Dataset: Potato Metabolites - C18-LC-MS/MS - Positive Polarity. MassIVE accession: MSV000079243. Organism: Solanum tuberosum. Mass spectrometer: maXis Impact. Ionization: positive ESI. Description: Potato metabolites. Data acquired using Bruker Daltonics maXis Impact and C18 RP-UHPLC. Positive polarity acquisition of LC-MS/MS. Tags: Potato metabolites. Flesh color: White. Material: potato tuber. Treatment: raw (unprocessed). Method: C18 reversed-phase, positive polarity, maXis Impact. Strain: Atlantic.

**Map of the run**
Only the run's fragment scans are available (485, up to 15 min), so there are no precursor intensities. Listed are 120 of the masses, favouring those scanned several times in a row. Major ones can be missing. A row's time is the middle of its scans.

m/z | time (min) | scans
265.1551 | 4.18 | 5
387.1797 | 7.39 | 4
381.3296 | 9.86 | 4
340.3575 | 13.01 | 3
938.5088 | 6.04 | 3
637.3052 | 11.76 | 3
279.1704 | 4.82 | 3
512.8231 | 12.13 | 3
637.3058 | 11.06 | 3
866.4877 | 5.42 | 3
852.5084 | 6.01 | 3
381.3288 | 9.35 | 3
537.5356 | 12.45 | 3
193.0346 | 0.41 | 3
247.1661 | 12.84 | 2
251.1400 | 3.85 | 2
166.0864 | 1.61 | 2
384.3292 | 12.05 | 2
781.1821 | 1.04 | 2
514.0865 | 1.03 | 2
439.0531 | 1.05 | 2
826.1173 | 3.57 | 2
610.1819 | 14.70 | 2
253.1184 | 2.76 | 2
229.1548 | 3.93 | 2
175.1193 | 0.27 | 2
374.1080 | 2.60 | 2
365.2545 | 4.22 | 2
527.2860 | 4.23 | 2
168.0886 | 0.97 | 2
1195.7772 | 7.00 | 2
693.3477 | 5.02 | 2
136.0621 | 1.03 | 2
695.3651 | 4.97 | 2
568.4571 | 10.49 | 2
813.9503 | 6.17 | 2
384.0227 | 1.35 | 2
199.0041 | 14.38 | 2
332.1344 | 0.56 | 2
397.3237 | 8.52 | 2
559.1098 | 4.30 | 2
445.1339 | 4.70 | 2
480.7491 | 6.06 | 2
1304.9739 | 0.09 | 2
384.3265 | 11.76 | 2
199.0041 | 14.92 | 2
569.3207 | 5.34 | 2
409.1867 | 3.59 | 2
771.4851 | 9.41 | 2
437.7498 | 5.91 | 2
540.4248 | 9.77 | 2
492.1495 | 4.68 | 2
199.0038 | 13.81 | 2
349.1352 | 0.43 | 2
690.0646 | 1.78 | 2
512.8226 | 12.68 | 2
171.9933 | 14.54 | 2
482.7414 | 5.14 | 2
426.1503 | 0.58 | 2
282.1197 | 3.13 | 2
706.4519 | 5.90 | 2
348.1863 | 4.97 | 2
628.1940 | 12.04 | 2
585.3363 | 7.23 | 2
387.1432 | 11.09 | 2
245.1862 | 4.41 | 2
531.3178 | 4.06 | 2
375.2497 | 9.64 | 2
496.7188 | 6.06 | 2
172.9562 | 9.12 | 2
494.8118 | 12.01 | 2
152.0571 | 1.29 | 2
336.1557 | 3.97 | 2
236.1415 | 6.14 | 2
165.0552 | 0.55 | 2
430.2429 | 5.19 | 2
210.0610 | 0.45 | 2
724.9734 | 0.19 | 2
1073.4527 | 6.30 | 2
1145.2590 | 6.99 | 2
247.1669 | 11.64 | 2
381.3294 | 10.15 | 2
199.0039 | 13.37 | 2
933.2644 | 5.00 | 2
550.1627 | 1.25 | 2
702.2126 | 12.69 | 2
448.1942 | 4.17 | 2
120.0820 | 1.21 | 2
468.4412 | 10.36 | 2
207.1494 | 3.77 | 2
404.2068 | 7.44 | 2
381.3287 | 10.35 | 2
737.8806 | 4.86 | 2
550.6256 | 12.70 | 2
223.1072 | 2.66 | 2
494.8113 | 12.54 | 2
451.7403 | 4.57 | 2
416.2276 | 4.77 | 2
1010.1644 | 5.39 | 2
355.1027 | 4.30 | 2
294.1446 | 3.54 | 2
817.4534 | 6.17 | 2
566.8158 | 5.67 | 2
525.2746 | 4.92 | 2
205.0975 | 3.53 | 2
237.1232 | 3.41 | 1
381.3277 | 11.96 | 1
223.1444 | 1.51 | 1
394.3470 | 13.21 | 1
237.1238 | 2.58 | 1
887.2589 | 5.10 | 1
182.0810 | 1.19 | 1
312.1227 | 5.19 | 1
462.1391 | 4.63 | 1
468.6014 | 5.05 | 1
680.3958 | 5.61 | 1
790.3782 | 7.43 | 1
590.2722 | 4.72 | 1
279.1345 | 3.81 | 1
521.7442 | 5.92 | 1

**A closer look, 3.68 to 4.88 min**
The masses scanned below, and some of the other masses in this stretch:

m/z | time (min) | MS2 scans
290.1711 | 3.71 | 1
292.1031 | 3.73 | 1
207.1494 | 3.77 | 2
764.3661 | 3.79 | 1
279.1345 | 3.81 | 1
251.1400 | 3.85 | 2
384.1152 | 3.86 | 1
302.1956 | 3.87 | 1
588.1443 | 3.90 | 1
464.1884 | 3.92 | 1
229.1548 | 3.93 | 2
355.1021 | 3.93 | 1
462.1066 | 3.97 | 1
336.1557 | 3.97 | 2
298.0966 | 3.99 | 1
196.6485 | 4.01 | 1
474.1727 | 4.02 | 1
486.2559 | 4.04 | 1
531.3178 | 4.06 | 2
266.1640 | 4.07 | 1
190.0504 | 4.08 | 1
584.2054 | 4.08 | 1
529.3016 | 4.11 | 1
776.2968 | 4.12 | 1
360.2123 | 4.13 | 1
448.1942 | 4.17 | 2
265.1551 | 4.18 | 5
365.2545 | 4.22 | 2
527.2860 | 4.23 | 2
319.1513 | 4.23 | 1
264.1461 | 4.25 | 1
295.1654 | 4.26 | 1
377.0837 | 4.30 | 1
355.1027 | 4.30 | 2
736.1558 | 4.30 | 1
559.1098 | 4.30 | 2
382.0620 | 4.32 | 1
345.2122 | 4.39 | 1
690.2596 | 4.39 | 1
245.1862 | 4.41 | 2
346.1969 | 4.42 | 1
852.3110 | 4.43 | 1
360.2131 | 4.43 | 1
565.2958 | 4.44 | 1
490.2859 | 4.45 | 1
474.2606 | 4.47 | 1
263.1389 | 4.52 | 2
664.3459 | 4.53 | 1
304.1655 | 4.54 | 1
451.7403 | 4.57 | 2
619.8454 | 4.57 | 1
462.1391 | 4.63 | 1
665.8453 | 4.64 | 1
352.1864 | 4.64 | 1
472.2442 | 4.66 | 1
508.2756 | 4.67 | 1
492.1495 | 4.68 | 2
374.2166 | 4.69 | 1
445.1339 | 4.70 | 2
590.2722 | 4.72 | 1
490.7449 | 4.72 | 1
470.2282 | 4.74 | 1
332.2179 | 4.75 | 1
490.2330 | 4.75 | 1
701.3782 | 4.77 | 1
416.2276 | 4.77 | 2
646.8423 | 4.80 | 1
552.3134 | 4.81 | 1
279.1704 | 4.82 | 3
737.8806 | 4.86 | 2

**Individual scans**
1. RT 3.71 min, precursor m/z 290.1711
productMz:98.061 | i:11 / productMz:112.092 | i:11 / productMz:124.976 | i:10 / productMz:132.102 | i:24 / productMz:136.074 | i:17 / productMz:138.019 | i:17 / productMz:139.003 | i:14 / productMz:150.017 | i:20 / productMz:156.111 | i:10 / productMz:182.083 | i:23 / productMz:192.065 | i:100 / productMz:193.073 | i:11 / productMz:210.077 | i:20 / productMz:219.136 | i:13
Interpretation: Unassigned.

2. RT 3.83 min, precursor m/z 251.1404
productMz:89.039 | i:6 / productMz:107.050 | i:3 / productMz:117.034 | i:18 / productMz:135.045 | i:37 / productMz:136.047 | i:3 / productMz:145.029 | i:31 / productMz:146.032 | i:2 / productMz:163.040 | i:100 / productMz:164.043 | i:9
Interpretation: [M+H]+ of C13H18N2O3, probably Caffeoyl putrescin, NCCCCNC(=O)C=Cc1ccc(O)c(O)c1. Class: Cinnamic acids and derivatives.
Peaks: 163.040: C9H7O3+ caffeoyl acylium; 135.045: C8H7O2+ from *C=Cc1ccc(O)c(O)c1; 117.034: C8H5O+ (loss of C5H14N2O2); 89.039: C7H5+ (loss of C6H14N2O3)
Possible structures for C13H18N2O3 [M+H]+ (probability): 0.88 Caffeoyl putrescin, NCCCCNC(=O)C=Cc1ccc(O)c(O)c1; 0.12 not listed

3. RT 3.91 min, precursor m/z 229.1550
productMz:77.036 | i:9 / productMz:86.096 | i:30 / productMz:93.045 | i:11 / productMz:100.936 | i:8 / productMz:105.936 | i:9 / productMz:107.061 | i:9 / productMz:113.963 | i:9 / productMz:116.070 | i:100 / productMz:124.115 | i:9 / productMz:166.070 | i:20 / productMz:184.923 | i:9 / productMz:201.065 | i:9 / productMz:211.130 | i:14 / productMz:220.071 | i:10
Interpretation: Likely formula C11H20N2O3 ([M+H]+, ion C11H21N2O3+).
Peaks: 116.070: C5H10NO2+ (loss of C6H11NO); 107.061: C6H7N2+; 93.045: C5H5N2+; 86.096: C5H12N+ (loss of C6H9NO3)
Possible structures for C11H20N2O3 [M+H]+ (probability): 0.10 H-Ile-Pro-OH, CCC(C)C(N)C(=O)N1CCCC1C(=O)O; 0.90 not listed

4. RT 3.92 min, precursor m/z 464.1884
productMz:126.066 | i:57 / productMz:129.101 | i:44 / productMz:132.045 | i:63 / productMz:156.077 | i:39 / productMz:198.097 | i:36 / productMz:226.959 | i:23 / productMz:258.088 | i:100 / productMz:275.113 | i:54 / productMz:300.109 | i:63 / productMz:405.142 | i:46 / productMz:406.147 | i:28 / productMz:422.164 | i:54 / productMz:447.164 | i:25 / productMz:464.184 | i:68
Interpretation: Neutral losses: NH3 to 447.164.

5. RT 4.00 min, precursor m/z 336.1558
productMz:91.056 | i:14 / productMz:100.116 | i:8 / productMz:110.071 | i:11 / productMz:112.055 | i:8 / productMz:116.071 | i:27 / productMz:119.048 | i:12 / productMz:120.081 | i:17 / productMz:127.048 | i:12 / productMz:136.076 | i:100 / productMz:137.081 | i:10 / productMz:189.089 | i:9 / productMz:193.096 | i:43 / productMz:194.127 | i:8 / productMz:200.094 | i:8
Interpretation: Tentative composition C16H22N3O5+.
Peaks: 194.127: C10H16N3O+ (loss of C6H6O4); 136.076: C8H10NO+; 120.081: C8H10N+; 119.048: C6H5N3+•; 116.071: C5H10NO2+; 110.071: C5H8N3+; 91.056: C7H7+
Possible structures for C16H21N3O5 [M+H]+ (probability): 0.21 Gly-Tyr-Pro, NCC(=O)NC(Cc1ccc(O)cc1)C(=O)N1CCCC1C(=O)O; 0.05 Tyr-Gly-Pro, NC(Cc1ccc(O)cc1)C(=O)NCC(=O)N1CCCC1C(=O)O; 0.74 not listed

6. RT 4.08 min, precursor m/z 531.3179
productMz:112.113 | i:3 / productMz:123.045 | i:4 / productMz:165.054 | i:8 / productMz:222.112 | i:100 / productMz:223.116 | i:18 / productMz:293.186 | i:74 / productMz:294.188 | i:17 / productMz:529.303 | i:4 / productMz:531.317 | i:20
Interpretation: [M+H]+ of C28H42N4O6, probably Kukoamine A, O=C(CCc1ccc(O)c(O)c1)NCCCNCCCCNCCCNC(=O)CCc1ccc(O)c(O)c1. Class: Phenols.
Peaks: 531.317: precursor; 293.186: C16H25N2O3+ from *CCCCNCCCNC(=O)CCc1ccc(O)c(O)c1; 222.112: C12H16NO3+ from *CCCNC(=O)CCc1ccc(O)c(O)c1; 165.054: C9H9O3+ from *C(=O)CCc1ccc(O)c(O)c1; 123.045: C7H7O2+ from *Cc1ccc(O)c(O)c1
Possible structures for C28H42N4O6 [M+H]+ (probability): 0.80 Kukoamine A, O=C(CCc1ccc(O)c(O)c1)NCCCNCCCCNCCCNC(=O)CCc1ccc(O)c(O)c1; 0.14 Kukoamine B, NCCCN(CCCCNCCCNC(=O)CCc1ccc(O)c(O)c1)C(=O)CCc1ccc(O)c(O)c1; 0.06 not listed

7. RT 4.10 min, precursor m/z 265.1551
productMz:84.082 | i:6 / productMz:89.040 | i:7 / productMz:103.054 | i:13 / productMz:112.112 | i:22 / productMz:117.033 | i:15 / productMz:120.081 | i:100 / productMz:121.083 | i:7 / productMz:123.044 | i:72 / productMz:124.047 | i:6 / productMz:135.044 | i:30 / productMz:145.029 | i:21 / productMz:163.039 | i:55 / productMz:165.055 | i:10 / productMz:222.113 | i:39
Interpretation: Likely formula C14H20N2O3 ([M+H]+, ion C14H21N2O3+).
Peaks: 222.113: C12H16NO3+ (loss of C2H5N); 165.055: C9H9O3+ (loss of C5H12N2); 163.039: C9H7O3+ (loss of C5H14N2); 145.029: C9H5O2+; 135.044: C8H7O2+ (loss of C6H14N2O); 123.044: C7H7O2+ (loss of C7H14N2O); 120.081: C8H10N+ (loss of C6H11NO3); 117.033: C8H5O+ (loss of C6H16N2O2); 112.112: C7H14N+ (loss of C7H7NO3); 103.054: C8H7+ (loss of C6H14N2O3); 89.040: C7H5+ (loss of C7H16N2O3); 84.082: C5H10N+ (loss of C9H11NO3)
Possible structures for C14H20N2O3 [M+H]+ (probability): 0.15 N-(5-aminopentyl)-3-(3,4-dihydroxyphenyl)prop-2-enamide, NCCCCCNC(=O)C=Cc1ccc(O)c(O)c1 (in silico); 0.85 not listed

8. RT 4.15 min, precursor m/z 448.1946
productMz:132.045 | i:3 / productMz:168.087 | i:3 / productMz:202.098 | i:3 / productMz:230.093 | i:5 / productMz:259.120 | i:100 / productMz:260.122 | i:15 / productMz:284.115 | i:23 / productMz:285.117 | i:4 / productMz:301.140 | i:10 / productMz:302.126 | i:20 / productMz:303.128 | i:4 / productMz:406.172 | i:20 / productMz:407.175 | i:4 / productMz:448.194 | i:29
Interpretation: [M+H]+ of C19H25N7O6; best candidate, uncertain: NC1=NC2NCC(CNc3ccc(C(=O)NC(CCC(=O)O)C(=O)O)cc3)NC2C(=O)N1. Class: Carboxylic acids and derivatives.
Peaks: 448.194: precursor; 406.172: C18H24N5O6+ (loss of CH2N2); 302.126: C14H16N5O3+ (loss of C5H10N2O3); 259.120: C13H15N4O2+ (loss of C6H11N3O4); 230.093: C12H12N3O2+
Possible structures for C19H25N7O6 [M+H]+ (probability): 0.59 NC1=NC2NCC(CNc3ccc(C(=O)NC(CCC(=O)O)C(=O)O)cc3)NC2C(=O)N1; 0.41 not listed

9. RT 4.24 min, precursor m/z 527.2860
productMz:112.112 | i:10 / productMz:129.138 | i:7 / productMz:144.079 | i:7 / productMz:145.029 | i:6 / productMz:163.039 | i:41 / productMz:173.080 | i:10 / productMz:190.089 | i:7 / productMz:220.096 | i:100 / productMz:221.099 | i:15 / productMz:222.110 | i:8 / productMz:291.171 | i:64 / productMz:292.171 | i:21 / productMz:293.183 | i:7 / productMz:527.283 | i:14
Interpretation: [M+H]+ of C28H38N4O6; best candidate, uncertain: O=C(C=Cc1ccc(O)c(O)c1)NCCCNCCCCNCCCNC(=O)C=Cc1ccc(O)c(O)c1.
Peaks: 527.283: precursor; 292.171: C20H22NO+; 291.171: C16H23N2O3+; 222.110: C7H16N3O5+; 220.096: C12H14NO3+; 173.080: C8H13O4+; 163.039: C9H7O3+; 145.029: C9H5O2+; 129.138: C7H17N2+; 112.112: C7H14N+
Possible structures for C28H38N4O6 [M+H]+ (probability): 0.60 O=C(C=Cc1ccc(O)c(O)c1)NCCCNCCCCNCCCNC(=O)C=Cc1ccc(O)c(O)c1; 0.04 NCCCNCCCCN(CCCNC(=O)C=Cc1ccc(O)c(O)c1)C(=O)C=Cc1ccc(O)c(O)c1; 0.04 NCCCN(CCCCN(CCCN)C(=O)C=Cc1ccc(O)c(O)c1)C(=O)C=Cc1ccc(O)c(O)c1; 0.32 not listed

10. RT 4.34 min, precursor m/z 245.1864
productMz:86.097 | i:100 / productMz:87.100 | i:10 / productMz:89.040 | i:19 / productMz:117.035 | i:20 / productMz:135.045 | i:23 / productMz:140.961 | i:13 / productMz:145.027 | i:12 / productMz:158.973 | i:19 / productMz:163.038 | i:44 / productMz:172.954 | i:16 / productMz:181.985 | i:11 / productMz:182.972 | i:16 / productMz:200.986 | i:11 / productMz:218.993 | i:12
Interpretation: Tentative composition C12H25N2O3+. A better scan would help confirm this. Some main peaks are unassigned, so the spectrum may be mixed.

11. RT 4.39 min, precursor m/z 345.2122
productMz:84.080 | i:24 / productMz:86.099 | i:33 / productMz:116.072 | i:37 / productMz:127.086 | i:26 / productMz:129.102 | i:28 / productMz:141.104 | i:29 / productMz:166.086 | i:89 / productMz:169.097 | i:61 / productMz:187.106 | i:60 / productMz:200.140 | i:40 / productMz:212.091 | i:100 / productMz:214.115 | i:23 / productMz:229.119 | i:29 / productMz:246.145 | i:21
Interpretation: Tentative composition C15H29N4O5+.
Peaks: 246.145: C10H20N3O4+ (loss of C5H9NO); 229.119: C10H17N2O4+ (loss of C5H12N2O); 212.091: C10H14NO4+ (loss of C5H15N3O); 200.140: C9H18N3O2+ (loss of C6H11NO3); 169.097: C8H13N2O2+ (loss of C7H16N2O3); 166.086: C9H12NO2+ (loss of C6H17N3O3); 129.102: C6H13N2O+; 127.086: C6H11N2O+; 116.072: C5H10NO2+; 84.080: C5H10N+
Possible structures for C15H28N4O5 [M+H]+ (probability): 0.23 Asn-Ile-Val, CCC(C)C(NC(=O)C(N)CC(N)=O)C(=O)NC(C(=O)O)C(C)C; 0.08 Val-Asn-Ile, CCC(C)C(NC(=O)C(CC(N)=O)NC(=O)C(N)C(C)C)C(=O)O; 0.06 Ile-Asn-Val, CCC(C)C(N)C(=O)NC(CC(N)=O)C(=O)NC(C(=O)O)C(C)C; 0.04 CCCC(N)C(=O)NC(CC(N)=O)C(=O)NC(C(=O)O)C(C)CC (in silico); 0.59 not listed

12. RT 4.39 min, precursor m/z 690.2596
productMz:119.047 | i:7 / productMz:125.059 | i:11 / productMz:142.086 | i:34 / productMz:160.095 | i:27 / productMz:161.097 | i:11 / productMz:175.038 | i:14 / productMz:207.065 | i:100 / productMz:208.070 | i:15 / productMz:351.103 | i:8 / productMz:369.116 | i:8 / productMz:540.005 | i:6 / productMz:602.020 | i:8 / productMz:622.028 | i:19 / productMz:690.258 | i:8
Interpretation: Tentative composition C30H44NO17+.
Peaks: 690.258: precursor; 369.116: C17H21O9+; 351.103: C24H15O3+; 207.065: C11H11O4+; 175.038: C10H7O3+; 125.059: C7H9O2+

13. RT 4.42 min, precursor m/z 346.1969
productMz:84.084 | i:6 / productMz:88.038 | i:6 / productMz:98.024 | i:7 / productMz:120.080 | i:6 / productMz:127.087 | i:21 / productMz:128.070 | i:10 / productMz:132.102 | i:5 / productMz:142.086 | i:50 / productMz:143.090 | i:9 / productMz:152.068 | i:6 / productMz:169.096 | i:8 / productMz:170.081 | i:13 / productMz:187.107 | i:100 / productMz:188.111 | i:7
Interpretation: Tentatively Asp-Val-Leu, CC(C)CC(NC(=O)C(NC(=O)C(N)CC(=O)O)C(C)C)C(=O)O or a related isomer (C15H27N3O6, [M+H]+).
Peaks: 187.107: C8H15N2O3+ (loss of C7H13NO3); 170.081: C8H12NO3+ (loss of C7H16N2O3); 169.096: C8H13N2O2+ (loss of C7H15NO4); 142.086: C7H12NO2+; 132.102: C6H14NO2+; 128.070: C6H10NO2+; 127.087: C6H11N2O+; 120.080: C8H10N+; 98.024: C4H4NO2+; 88.038: C3H6NO2+
Possible structures for C15H27N3O6 [M+H]+ (probability): 0.17 Asp-Val-Leu, CC(C)CC(NC(=O)C(NC(=O)C(N)CC(=O)O)C(C)C)C(=O)O; 0.08 Asp-Val-Ile, CCC(C)C(NC(=O)C(NC(=O)C(N)CC(=O)O)C(C)C)C(=O)O; 0.75 not listed

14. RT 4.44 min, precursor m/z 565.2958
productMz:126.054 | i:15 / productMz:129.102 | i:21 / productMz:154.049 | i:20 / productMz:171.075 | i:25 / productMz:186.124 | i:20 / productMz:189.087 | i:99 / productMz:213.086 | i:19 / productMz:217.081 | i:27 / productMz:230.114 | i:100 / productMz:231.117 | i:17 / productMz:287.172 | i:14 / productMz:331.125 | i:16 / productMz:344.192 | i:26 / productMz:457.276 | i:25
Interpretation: Unassigned.

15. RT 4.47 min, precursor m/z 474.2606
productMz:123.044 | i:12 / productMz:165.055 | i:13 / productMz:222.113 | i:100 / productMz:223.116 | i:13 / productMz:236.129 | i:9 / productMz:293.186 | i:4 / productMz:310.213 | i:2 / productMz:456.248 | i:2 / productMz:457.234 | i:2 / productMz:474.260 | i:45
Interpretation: [M+H]+ of C25H35N3O6, probably Di-dihydrocaffeoyl spermidine, O=C(CCc1ccc(O)c(O)c1)NCCCCNCCCNC(=O)CCc1ccc(O)c(O)c1.
Peaks: 474.260: precursor; 236.129: C13H18NO3+ from *CCCCNC(=O)CCc1ccc(O)c(O)c1; 222.113: C12H16NO3+ from *CCCNC(=O)CCc1ccc(O)c(O)c1; 165.055: C9H9O3+ from *C(=O)CCc1ccc(O)c(O)c1; 123.044: C7H7O2+ from *Cc1ccc(O)c(O)c1
Possible structures for C25H35N3O6 [M+H]+ (probability): 0.81 Di-dihydrocaffeoyl spermidine, O=C(CCc1ccc(O)c(O)c1)NCCCCNCCCNC(=O)CCc1ccc(O)c(O)c1; 0.06 NCCCCN(CCCNC(=O)CCc1ccc(O)c(O)c1)C(=O)CCc1ccc(O)c(O)c1; 0.03 NCCCNCCCCN(C(=O)CCc1ccc(O)c(O)c1)C(=O)CCc1ccc(O)c(O)c1; 0.03 NCCCN(CCCCNC(=O)CCc1ccc(O)c(O)c1)C(=O)CCc1ccc(O)c(O)c1; 0.07 not listed

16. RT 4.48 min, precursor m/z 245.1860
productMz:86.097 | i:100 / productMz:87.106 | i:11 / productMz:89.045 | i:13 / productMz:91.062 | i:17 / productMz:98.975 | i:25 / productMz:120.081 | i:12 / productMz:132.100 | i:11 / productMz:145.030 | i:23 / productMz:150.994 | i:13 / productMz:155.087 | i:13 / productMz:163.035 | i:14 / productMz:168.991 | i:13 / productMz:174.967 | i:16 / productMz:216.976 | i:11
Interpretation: Tentative composition C12H25N2O3+. Some main peaks are unassigned, so the spectrum may be mixed.

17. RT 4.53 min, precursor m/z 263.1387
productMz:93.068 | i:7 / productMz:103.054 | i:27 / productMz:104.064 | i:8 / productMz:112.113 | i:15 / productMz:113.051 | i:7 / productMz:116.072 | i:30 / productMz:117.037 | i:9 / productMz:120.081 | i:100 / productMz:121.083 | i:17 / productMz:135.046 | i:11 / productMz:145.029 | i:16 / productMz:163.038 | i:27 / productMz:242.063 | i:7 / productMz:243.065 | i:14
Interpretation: Likely formula C14H18N2O3 ([M+H]+, ion C14H19N2O3+). Class: Carboxylic acids and derivatives.
Peaks: 163.038: C9H7O3+ (loss of C5H12N2); 145.029: C9H5O2+ (loss of C5H14N2O); 120.081: C8H10N+ (loss of C6H9NO3); 116.072: C5H10NO2+ (loss of C9H9NO); 112.113: C7H14N+ (loss of C7H5NO3); 103.054: C8H7+ (loss of C6H12N2O3)

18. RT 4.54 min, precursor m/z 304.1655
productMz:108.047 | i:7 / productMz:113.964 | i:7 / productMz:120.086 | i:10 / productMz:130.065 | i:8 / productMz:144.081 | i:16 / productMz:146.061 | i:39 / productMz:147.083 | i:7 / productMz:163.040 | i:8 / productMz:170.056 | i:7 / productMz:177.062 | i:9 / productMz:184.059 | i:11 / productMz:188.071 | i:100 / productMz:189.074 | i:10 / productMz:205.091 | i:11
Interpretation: Tentatively Val-trp, CC(C)C(N)C(=O)NC(Cc1c[nH]c2ccccc12)C(=O)O or a related isomer (C16H21N3O3, [M+H]+).
Peaks: 188.071: C11H10NO2+ (loss of C5H12N2O); 170.056: C6H8N3O3+ (loss of C10H14); 146.061: C9H8NO+ (loss of C7H14N2O2); 144.081: C10H10N+ (loss of C6H12N2O3); 130.065: C9H8N+ (loss of C7H14N2O3)
Possible structures for C16H21N3O3 [M+H]+ (probability): 0.45 Val-trp, CC(C)C(N)C(=O)NC(Cc1c[nH]c2ccccc12)C(=O)O; 0.04 2-(2-aminopentanoylamino)-3-(1H-indol-3-yl)propanoic acid, CCCC(N)C(=O)NC(Cc1c[nH]c2ccccc12)C(=O)O; 0.51 not listed

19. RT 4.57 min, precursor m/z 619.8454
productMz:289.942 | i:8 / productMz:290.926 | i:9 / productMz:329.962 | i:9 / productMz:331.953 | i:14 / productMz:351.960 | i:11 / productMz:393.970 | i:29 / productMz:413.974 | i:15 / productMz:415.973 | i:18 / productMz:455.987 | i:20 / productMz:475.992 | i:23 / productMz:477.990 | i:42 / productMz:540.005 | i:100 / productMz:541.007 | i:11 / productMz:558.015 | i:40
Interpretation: Likely inorganic or metal-containing ion.

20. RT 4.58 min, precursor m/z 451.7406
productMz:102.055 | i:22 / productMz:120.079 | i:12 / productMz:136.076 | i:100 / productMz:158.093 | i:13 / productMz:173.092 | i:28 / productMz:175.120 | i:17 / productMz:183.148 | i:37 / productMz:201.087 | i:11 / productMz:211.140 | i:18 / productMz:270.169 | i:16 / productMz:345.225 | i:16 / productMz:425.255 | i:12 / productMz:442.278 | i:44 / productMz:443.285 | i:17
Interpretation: Fragments with one fitting formula: 102.055 C4H8NO2+.

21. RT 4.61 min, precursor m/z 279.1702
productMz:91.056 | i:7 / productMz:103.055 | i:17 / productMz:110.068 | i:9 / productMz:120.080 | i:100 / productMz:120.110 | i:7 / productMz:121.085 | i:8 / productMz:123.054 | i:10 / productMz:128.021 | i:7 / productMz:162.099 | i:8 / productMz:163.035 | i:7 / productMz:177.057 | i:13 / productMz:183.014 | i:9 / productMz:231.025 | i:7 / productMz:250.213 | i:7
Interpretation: Tentatively Phenylalanylisoleucine, CCC(C)C(NC(=O)C(N)Cc1ccccc1)C(=O)O or a related isomer (C15H22N2O3, [M+H]+).
Peaks: 120.080: C8H10N+ (loss of C7H13NO3); 103.055: C8H7+ (loss of C7H16N2O3)

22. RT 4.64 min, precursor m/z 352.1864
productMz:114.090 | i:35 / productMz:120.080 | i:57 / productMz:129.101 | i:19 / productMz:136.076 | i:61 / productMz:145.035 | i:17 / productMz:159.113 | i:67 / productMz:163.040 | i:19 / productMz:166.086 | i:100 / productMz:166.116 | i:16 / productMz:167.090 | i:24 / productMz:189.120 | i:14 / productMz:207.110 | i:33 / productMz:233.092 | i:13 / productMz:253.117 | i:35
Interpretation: Likely formula C17H25N3O5 ([M+H]+, ion C17H26N3O5+).
Peaks: 253.117: C12H17N2O4+ (loss of C5H9NO); 233.092: C12H13N2O3+ (loss of C5H13NO2); 166.086: C9H12NO2+ (loss of C8H14N2O3); 163.040: C9H7O3+ (loss of C8H19N3O2); 159.113: C7H15N2O2+ (loss of C10H11NO3); 136.076: C8H10NO+; 120.080: C8H10N+
Possible structures for C17H25N3O5 [M+H]+ (probability): 0.20 Ser-Val-Phe, CC(C)C(NC(=O)C(N)CO)C(=O)NC(Cc1ccccc1)C(=O)O; 0.10 Val-Ser-Phe, CC(C)C(N)C(=O)NC(CO)C(=O)NC(Cc1ccccc1)C(=O)O; 0.04 CCCC(N)C(=O)NC(CO)C(=O)NC(Cc1ccccc1)C(=O)O (in silico); 0.66 not listed

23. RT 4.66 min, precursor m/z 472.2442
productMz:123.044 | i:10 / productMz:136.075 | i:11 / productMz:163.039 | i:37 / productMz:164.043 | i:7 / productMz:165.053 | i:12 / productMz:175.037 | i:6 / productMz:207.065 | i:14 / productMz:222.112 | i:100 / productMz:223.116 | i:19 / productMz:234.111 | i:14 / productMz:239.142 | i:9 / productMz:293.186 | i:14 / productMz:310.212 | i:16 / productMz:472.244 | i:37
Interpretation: [M+H]+ of C25H33N3O6; best candidate, uncertain: O=C(C=Cc1ccc(O)c(O)c1)NCCCCNCCCNC(=O)CCc1ccc(O)c(O)c1. Class: Phenols.
Peaks: 472.244: precursor; 310.212: C16H28N3O3+ (loss of C9H6O3); 293.186: C16H25N2O3+ (loss of C9H9NO3); 239.142: C17H19O+; 234.111: C13H16NO3+; 222.112: C12H16NO3+; 207.065: C11H11O4+; 165.053: C7H7N3O2+•; 163.039: C9H7O3+; 136.075: C8H10NO+; 123.044: C7H7O2+
Possible structures for C25H33N3O6 [M+H]+ (probability): 0.59 O=C(C=Cc1ccc(O)c(O)c1)NCCCCNCCCNC(=O)CCc1ccc(O)c(O)c1; 0.41 not listed

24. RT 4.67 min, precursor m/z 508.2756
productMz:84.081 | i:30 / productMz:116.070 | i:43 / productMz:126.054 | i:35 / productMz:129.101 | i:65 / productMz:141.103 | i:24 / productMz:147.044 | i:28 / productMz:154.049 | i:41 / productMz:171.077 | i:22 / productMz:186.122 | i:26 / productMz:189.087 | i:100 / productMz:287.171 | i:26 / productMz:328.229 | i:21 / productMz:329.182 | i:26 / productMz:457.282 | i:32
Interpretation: Fragments with one fitting formula: 141.103 C7H13N2O+, 116.070 C5H10NO2+, 84.081 C5H10N+.

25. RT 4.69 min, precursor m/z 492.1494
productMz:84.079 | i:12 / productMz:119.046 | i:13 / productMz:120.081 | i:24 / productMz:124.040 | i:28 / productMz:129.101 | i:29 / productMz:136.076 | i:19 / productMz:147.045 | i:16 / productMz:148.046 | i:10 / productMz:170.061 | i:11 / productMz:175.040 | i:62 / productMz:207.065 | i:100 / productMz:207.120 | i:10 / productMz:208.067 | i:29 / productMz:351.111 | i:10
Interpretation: Tentative composition C23H26NO11+.
Peaks: 207.065: C11H11O4+; 175.040: C10H7O3+; 170.061: C11H8NO+; 147.045: C9H7O2+; 136.076: C8H10NO+; 124.040: C6H6NO2+; 120.081: C8H10N+

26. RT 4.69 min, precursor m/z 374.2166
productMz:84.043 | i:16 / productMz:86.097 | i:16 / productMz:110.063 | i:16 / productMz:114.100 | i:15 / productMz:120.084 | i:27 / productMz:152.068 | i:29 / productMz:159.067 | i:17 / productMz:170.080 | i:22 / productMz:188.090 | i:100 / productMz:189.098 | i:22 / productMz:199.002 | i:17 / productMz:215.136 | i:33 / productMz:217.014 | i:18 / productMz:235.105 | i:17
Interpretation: Fragments with one fitting formula: 86.097 C5H12N+.

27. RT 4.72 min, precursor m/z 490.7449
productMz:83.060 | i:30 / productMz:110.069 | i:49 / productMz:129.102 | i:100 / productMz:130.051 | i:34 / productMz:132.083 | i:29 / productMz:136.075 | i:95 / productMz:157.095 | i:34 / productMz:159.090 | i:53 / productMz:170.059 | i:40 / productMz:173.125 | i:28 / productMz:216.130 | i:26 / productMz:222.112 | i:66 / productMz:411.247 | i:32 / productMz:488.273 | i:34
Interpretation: Fragments with one fitting formula: 83.060 C4H7N2+.

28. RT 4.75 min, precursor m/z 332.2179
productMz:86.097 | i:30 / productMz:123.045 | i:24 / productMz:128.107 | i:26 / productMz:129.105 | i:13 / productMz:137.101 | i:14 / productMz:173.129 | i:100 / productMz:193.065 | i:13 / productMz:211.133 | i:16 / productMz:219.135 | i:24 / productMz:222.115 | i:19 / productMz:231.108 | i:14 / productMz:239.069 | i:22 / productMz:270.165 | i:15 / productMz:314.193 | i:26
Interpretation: Tentative composition C15H30N3O5+.
Peaks: 219.135: C9H19N2O4+ (loss of C6H11NO); 211.133: C12H19O3+ (loss of C3H11N3O2); 173.129: C8H17N2O2+ (loss of C7H13NO3); 128.107: C7H14NO+; 123.045: C7H7O2+; 86.097: C5H12N+
Possible structures for C15H29N3O5 [M+H]+ (probability): 0.23 Ser-Leu-Leu, CC(C)CC(NC(=O)C(CC(C)C)NC(=O)C(N)CO)C(=O)O; 0.06 Thr-Val-Leu, CC(C)CC(NC(=O)C(NC(=O)C(N)C(C)O)C(C)C)C(=O)O; 0.03 Ser-Ile-Ile, CCC(C)C(NC(=O)C(NC(=O)C(N)CO)C(C)CC)C(=O)O; 0.68 not listed

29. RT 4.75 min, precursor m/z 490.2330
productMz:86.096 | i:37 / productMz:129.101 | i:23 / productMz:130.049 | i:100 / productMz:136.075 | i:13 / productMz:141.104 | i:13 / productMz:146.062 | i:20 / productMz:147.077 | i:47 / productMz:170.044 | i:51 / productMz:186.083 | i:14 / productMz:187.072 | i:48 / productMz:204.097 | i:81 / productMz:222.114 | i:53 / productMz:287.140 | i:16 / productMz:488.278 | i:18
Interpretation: Fragments with one fitting formula: 141.104 C7H13N2O+, 86.096 C5H12N+.

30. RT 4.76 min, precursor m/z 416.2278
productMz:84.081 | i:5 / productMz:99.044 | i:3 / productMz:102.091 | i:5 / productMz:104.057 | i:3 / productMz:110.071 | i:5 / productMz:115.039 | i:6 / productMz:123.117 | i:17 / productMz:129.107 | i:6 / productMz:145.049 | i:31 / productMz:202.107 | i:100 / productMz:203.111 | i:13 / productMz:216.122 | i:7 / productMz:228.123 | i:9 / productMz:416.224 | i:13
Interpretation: Likely formula C20H33NO8 ([M+H]+, ion C20H34NO8+).
Peaks: 416.224: precursor; 228.123: C11H18NO4+ (loss of C9H16O4); 216.122: C10H18NO4+; 202.107: C9H16NO4+; 145.049: C6H9O4+; 123.117: C9H15+; 115.039: C5H7O3+; 102.091: C5H12NO+; 84.081: C5H10N+
Possible structures for C20H33NO8 [M+H]+ (probability): 0.18 COC(=O)CCC(=O)OC1CC(C)(C)N(CCOC(=O)CCC(=O)O)C(C)(C)C1 (in silico); 0.82 not listed

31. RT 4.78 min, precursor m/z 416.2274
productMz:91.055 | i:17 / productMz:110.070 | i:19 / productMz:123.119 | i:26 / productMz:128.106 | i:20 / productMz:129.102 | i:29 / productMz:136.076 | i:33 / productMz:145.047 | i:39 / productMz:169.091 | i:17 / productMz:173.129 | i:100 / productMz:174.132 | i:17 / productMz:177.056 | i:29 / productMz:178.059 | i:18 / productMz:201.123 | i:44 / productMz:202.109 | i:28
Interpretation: Tentative composition C20H34NO8+. A better scan would help confirm this. Some main peaks are unassigned, so the spectrum may be mixed.

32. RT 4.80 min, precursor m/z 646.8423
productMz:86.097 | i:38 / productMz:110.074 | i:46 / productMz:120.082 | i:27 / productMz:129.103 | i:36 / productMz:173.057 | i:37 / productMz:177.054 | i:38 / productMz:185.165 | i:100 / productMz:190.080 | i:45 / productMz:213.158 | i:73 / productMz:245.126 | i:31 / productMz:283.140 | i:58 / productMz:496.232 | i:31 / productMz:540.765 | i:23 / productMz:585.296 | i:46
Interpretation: Fragments with one fitting formula: 120.082 C8H10N+, 86.097 C5H12N+.

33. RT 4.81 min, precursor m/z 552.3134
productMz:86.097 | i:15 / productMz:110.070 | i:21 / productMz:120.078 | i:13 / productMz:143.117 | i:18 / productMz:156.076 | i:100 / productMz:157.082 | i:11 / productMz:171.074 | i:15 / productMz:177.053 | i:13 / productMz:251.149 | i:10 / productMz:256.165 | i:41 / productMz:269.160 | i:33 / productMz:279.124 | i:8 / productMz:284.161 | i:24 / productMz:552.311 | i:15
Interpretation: Likely formula C25H41N7O7 ([M+H]+, ion C25H42N7O7+). A better scan would help confirm this.
Peaks: 552.311: precursor; 256.165: C12H22N3O3+; 171.074: C5H9N5O2+•; 156.076: C6H10N3O2+; 143.117: C7H15N2O+; 86.097: C5H12N+

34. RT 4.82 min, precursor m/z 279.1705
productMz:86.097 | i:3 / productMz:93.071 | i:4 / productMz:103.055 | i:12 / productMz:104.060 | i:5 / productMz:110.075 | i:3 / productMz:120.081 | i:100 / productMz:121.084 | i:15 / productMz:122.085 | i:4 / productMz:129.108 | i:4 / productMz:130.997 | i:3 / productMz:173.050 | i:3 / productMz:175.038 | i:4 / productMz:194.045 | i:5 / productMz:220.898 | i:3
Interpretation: Tentatively 2-[[(2S)-2-amino-3-phenylpropanoyl]amino]hexanoic acid, CCCCC(NC(=O)C(N)Cc1ccccc1)C(=O)O or a related isomer (C15H22N2O3, [M+H]+). Class: Carboxylic acids and derivatives. A better scan would help confirm this.
Peaks: 120.081: C8H10N+ (loss of C7H13NO3); 103.055: C8H7+ (loss of C7H16N2O3)

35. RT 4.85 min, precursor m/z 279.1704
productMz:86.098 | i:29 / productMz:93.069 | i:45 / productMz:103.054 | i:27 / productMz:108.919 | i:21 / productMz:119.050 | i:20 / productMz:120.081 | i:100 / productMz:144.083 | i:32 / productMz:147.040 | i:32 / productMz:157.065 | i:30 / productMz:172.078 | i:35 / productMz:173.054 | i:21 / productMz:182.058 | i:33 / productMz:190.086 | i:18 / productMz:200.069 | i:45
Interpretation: Tentative composition C15H23N2O3+. Some main peaks are unassigned, so the spectrum may be mixed.

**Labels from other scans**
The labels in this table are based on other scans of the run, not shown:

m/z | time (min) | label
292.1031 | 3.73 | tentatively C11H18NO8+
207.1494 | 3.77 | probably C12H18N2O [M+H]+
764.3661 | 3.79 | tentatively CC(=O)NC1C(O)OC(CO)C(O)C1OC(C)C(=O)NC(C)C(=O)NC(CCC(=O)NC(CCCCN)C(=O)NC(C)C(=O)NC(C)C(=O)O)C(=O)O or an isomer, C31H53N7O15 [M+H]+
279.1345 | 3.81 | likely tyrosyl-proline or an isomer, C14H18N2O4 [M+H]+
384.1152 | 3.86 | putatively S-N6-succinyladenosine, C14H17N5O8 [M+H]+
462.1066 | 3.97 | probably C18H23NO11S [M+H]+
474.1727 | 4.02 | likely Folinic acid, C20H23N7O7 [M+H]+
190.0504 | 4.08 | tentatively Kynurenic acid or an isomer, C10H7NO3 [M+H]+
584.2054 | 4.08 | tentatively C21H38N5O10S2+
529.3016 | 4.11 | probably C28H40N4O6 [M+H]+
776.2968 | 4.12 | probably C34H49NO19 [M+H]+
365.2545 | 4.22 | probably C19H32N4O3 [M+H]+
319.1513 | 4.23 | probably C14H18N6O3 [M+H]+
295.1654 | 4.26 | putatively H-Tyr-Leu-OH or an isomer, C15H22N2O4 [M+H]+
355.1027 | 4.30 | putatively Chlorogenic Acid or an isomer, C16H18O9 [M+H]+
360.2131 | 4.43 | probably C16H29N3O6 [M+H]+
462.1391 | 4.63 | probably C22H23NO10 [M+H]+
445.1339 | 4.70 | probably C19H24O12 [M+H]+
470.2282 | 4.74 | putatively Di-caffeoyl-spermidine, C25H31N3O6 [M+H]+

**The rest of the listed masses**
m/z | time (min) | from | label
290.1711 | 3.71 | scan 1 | unknown
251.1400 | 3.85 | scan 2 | likely Caffeoyl putrescin, C13H18N2O3 [M+H]+
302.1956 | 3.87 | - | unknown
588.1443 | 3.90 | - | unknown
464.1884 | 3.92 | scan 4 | unknown
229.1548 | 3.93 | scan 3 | probably C11H20N2O3 [M+H]+
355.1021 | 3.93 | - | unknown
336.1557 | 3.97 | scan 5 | tentatively C16H22N3O5+
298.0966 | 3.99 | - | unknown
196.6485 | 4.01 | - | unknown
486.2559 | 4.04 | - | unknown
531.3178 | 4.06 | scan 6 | likely Kukoamine A, C28H42N4O6 [M+H]+
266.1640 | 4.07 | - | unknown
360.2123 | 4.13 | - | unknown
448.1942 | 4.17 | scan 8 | tentatively NC1=NC2NCC(CNc3ccc(C(=O)NC(CCC(=O)O)C(=O)O)cc3)NC2C(=O)N1, C19H25N7O6 [M+H]+
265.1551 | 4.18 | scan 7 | probably C14H20N2O3 [M+H]+
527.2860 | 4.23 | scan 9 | tentatively O=C(C=Cc1ccc(O)c(O)c1)NCCCNCCCCNCCCNC(=O)C=Cc1ccc(O)c(O)c1, C28H38N4O6 [M+H]+
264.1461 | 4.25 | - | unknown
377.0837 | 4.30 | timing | probably [M+Na]+ of the molecule that gives 355.1027 (putatively Chlorogenic Acid or an isomer)
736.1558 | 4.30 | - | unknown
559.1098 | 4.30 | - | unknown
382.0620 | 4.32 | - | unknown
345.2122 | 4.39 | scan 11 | tentatively C15H29N4O5+
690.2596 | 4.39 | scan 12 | tentatively C30H44NO17+
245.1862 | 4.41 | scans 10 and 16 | tentatively C12H25N2O3+ (the spectrum may be mixed)
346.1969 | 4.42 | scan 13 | tentatively Asp-Val-Leu or an isomer, C15H27N3O6 [M+H]+
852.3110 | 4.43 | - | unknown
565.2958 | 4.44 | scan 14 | unknown
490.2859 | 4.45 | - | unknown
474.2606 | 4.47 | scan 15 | likely Di-dihydrocaffeoyl spermidine, C25H35N3O6 [M+H]+
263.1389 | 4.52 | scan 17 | probably C14H18N2O3 [M+H]+
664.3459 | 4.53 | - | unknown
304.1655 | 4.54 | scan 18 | tentatively Val-trp or an isomer, C16H21N3O3 [M+H]+
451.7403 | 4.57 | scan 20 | unknown
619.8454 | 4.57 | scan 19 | probably an inorganic or metal-containing ion
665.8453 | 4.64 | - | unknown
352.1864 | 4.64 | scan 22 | probably C17H25N3O5 [M+H]+
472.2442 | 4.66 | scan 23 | tentatively O=C(C=Cc1ccc(O)c(O)c1)NCCCCNCCCNC(=O)CCc1ccc(O)c(O)c1, C25H33N3O6 [M+H]+
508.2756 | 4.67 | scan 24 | unknown
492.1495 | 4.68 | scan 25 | tentatively C23H26NO11+
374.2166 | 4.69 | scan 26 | unknown
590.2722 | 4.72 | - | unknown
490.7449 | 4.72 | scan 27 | unknown
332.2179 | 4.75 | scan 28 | tentatively C15H30N3O5+
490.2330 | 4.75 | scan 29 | unknown
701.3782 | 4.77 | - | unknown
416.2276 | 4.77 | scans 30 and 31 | probably C20H33NO8 [M+H]+
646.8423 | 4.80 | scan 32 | unknown
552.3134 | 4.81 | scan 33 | probably C25H41N7O7 [M+H]+
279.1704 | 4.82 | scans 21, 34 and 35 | tentatively Phenylalanylisoleucine or an isomer, C15H22N2O3 [M+H]+
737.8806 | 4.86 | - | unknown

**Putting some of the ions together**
- At 4.30 min, 2 masses probably come from one molecule, putatively Chlorogenic Acid or an isomer (C16H18O9): 355.1027 [M+H]+ and 377.0837 [M+Na]+.